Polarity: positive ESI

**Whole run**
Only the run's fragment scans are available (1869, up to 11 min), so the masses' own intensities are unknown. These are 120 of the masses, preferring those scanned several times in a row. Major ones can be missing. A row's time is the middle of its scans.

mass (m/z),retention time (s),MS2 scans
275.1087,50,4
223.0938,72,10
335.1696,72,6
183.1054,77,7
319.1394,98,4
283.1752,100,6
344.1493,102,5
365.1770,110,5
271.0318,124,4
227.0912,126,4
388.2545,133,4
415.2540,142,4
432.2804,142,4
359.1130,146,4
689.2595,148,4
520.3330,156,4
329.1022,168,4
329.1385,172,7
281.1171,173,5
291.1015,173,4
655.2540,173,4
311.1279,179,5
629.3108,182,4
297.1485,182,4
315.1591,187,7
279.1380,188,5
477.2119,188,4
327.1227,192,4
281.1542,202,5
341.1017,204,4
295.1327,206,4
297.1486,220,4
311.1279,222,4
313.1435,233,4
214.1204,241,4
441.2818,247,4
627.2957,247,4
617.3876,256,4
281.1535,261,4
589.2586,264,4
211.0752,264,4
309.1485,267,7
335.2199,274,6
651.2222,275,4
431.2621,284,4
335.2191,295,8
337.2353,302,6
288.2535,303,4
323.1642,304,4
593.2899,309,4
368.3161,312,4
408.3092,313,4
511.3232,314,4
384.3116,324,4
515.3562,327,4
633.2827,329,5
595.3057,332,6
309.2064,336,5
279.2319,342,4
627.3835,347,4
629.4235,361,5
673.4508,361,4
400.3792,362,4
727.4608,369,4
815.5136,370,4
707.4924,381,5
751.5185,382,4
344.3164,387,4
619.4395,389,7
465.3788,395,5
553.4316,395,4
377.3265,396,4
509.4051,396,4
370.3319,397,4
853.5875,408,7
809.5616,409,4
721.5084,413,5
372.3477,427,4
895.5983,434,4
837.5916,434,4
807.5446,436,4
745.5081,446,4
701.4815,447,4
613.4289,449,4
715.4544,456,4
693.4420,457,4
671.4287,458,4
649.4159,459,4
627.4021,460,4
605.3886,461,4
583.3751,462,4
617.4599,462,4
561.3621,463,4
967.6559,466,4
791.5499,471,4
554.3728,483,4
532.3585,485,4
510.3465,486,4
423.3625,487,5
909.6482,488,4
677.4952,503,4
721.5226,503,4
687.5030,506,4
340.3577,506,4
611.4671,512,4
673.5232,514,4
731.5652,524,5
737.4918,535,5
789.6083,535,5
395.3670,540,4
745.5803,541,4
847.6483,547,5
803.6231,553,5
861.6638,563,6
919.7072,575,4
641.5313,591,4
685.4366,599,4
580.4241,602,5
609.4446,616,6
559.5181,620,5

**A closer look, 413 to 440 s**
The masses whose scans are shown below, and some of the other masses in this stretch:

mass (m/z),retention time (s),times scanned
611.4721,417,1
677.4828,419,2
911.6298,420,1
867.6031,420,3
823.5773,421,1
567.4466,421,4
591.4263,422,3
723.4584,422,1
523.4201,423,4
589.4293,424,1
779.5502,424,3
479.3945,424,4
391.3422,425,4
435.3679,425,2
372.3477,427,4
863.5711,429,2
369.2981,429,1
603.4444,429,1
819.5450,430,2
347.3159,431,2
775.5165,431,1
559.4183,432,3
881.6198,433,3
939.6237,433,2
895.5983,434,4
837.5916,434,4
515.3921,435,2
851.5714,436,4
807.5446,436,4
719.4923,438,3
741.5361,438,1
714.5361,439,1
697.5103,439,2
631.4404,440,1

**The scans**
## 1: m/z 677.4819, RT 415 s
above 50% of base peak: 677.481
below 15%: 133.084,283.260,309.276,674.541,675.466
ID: Best ion formula, uncertain: C34H70NaO11+. Another ion of the same compound would help confirm this.

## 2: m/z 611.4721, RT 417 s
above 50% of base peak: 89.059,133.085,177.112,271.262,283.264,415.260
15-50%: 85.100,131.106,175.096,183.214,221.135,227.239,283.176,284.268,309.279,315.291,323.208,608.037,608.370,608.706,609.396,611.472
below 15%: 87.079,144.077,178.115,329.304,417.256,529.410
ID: Best ion formula, uncertain: C32H67O10+. This scan alone may not settle the call.

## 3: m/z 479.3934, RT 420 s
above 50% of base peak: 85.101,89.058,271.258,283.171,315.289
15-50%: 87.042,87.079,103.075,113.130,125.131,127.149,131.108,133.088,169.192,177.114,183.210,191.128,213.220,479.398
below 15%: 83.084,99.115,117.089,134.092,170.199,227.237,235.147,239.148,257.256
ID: Best ion formula, uncertain: C26H55O7+. This scan alone may not settle the call. Much of the strong signal is not assigned to this ion.

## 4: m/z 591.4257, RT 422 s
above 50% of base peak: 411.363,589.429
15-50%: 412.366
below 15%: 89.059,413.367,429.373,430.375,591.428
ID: Ion C35H59O7+, likely [M+H]+ of C35H58O7; structure open.

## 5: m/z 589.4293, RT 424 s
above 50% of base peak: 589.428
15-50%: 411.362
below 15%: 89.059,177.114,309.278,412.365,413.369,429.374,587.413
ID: Best ion formula, uncertain: C30H62NaO9+. Another ion of the same compound would help confirm this.

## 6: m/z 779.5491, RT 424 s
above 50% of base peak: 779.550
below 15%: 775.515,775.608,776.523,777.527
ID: Best ion formula, uncertain: C39H80NaO13+. Another ion of the same compound would help confirm this.

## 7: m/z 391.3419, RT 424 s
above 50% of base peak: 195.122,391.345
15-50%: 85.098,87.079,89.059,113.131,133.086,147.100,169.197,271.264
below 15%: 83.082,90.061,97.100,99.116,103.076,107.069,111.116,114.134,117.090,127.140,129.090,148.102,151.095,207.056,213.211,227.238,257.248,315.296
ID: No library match. Formula candidates: C22H47O5+, score 0.46. By mass alone: 133.086 C6H13O3+, 111.116 C8H15+, 99.116 C7H15+, 89.059 C4H9O2+.

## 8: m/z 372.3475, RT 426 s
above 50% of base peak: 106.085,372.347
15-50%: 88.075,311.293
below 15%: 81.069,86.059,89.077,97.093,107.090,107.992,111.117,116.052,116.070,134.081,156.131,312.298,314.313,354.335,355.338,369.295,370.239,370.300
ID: Tentatively N,N-bis(2-hydroxyethyl)octadecanamide, CCCCCCCCCCCCCCCCCC(=O)N(CCO)CCO or a related isomer (C22H45NO3, [M+H]+). This scan alone may not settle the call.
Annotated peaks:
106.085 = C4H12NO2+
116.070 = C5H10NO2+
311.293 = C20H39O2+ (C2H7NO lost)
354.335 = C22H44NO2+ (H2O lost)
372.347 = C22H46NO3+ precursor

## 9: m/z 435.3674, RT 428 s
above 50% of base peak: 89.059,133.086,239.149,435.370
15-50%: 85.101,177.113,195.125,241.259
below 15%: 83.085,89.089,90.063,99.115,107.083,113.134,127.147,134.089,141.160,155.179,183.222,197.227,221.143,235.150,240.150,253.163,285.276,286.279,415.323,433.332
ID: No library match. Formula candidates: C24H51O6+, score 0.45. By mass alone: 155.179 C11H23+, 133.086 C6H13O3+, 127.147 C9H19+, 89.059 C4H9O2+, 85.101 C6H13+, 83.085 C6H11+.

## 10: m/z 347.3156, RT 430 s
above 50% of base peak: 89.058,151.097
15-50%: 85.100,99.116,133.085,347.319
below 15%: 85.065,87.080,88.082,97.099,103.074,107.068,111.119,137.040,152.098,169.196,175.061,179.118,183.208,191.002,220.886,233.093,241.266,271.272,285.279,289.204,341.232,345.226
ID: Ion C20H43O4+, likely [M+H]+ of C20H42O4; structure open. This scan alone may not settle the call.
Annotated peaks:
85.065 = C5H9O+
85.100 = C6H13+
87.080 = C5H11O+
99.116 = C7H15+
103.074 = C5H11O2+
151.097 = C6H15O4+ (C14H28 lost)
285.279 = C18H37O2+ (C2H6O2 lost)
347.319 = C20H43O4+ precursor
Chance of each structure for C20H42O4 [M+H]+:
2-[2-(2-tetradecoxyethoxy)ethoxy]ethanol, CCCCCCCCCCCCCCOCCOCCOCCO: 0.34
2-[2-(2-tetradecan-5-yloxyethoxy)ethoxy]ethanol, CCCCCCCCCC(CCCC)OCCOCCOCCO: 0.03
none of these: 0.63

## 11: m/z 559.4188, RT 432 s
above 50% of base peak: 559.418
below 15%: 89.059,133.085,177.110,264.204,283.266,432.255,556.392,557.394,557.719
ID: Best ion formula, uncertain: C29H60NaO8+. This scan alone may not settle the call.

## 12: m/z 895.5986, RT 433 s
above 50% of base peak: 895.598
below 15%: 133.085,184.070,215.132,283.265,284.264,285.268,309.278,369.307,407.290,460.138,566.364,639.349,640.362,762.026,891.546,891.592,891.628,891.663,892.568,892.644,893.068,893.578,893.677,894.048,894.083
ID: Best ion formula, uncertain: C44H88NaO16+. Another ion of the same compound would help confirm this.

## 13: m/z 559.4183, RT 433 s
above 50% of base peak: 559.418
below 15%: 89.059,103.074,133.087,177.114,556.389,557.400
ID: Best ion formula, uncertain: C29H60NaO8+. This scan alone may not settle the call.

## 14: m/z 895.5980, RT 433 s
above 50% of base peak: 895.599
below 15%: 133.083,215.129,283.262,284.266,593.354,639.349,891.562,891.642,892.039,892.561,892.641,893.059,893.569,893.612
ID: Best ion formula, uncertain: C44H88NaO16+. Another ion of the same compound would help confirm this.

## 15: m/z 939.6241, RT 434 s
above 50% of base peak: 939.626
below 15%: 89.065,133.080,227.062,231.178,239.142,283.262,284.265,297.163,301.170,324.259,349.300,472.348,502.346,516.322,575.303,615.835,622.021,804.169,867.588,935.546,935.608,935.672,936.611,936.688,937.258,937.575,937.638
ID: Best ion formula, uncertain: C46H92NaO17+. This scan alone may not settle the call.

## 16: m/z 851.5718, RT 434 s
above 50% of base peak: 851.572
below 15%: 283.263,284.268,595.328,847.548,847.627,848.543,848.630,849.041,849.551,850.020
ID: Best ion formula, uncertain: C42H84NaO15+. Another ion of the same compound would help confirm this.

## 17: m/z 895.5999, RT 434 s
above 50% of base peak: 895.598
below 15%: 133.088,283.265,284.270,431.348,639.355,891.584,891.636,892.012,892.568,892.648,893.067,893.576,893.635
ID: Best ion formula, uncertain: C44H88NaO16+. Another ion of the same compound would help confirm this.

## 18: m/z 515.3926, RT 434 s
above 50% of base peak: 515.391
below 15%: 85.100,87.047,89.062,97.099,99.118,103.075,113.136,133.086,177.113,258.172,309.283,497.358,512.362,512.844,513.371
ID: Best ion formula, uncertain: C27H56NaO7+. This scan alone may not settle the call.

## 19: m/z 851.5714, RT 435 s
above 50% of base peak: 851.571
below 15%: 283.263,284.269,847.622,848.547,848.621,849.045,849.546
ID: Best ion formula, uncertain: C42H84NaO15+. Another ion of the same compound would help confirm this.

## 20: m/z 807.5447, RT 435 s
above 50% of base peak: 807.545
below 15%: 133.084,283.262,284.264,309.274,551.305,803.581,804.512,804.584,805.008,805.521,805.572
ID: Best ion formula, uncertain: C40H80NaO14+. Another ion of the same compound would help confirm this.

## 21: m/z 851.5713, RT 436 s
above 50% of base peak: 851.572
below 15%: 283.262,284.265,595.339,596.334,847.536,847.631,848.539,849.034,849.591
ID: Best ion formula, uncertain: C42H84NaO15+. Another ion of the same compound would help confirm this.

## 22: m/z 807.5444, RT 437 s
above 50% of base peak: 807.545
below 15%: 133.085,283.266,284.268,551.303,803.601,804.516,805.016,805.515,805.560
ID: Best ion formula, uncertain: C40H80NaO14+. Another ion of the same compound would help confirm this.

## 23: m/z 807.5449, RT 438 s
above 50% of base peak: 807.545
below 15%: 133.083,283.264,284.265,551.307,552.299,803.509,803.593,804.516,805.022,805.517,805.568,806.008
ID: Best ion formula, uncertain: C40H80NaO14+. Another ion of the same compound would help confirm this.

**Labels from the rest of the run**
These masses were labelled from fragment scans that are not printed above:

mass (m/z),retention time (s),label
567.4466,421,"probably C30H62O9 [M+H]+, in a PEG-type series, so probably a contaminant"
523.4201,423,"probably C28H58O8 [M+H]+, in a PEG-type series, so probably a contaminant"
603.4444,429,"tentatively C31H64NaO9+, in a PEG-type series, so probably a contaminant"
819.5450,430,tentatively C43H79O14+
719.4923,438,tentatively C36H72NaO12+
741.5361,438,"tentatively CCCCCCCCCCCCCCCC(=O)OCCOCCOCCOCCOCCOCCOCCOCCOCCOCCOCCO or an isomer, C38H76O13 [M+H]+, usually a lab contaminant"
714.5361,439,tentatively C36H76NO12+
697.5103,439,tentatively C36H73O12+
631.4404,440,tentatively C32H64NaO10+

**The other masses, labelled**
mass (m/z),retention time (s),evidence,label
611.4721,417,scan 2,"tentatively C32H67O10+, in a PEG-type series, so probably a contaminant"
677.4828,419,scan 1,tentatively C34H70NaO11+
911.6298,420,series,"probably a PEG-type polymer or detergent, in a series 44.026 Da apart in neutral mass"
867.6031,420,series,"probably a PEG-type polymer or detergent, in a series 44.026 Da apart in neutral mass"
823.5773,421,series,"probably a PEG-type polymer or detergent, in a series 44.026 Da apart in neutral mass"
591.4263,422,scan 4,probably C35H58O7 [M+H]+
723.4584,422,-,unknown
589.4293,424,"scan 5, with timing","probably [M+Na]+ of the molecule that gives 567.4466 (C30H62O9), in a PEG-type series, so probably a contaminant"
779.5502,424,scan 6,"tentatively C39H80NaO13+, in a PEG-type series, so probably a contaminant"
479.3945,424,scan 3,"tentatively C26H55O7+ (the spectrum may be mixed), in a PEG-type series, so probably a contaminant"
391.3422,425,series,"probably a PEG-type polymer or detergent, in a series 44.026 Da apart in neutral mass"
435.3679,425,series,"probably a PEG-type polymer or detergent, in a series 44.026 Da apart in neutral mass"
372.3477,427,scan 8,"tentatively N,N-bis(2-hydroxyethyl)octadecanamide or an isomer, C22H45NO3 [M+H]+, usually a lab contaminant"
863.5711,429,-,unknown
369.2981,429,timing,"probably [M+Na]+ of the molecule that gives 347.3159 (C20H42O4), in a PEG-type series, so probably a contaminant"
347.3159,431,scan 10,"probably C20H42O4 [M+H]+, in a PEG-type series, so probably a contaminant"
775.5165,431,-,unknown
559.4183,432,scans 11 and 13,"tentatively C29H60NaO8+, in a PEG-type series, so probably a contaminant"
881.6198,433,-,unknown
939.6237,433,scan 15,tentatively C46H92NaO17+
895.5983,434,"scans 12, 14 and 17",tentatively C44H88NaO16+
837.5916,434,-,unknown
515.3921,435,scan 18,"tentatively C27H56NaO7+, in a PEG-type series, so probably a contaminant"
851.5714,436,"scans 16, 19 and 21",tentatively C42H84NaO15+
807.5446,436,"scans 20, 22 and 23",tentatively C40H80NaO14+

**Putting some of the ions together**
- At 421 s, 2 masses probably come from one molecule, C30H62O9, in a PEG-type series, so probably a contaminant: 567.4466 [M+H]+ and 589.4293 [M+Na]+.
- At 431 s, 2 masses probably come from one molecule, C20H42O4, in a PEG-type series, so probably a contaminant: 347.3159 [M+H]+ and 369.2981 [M+Na]+.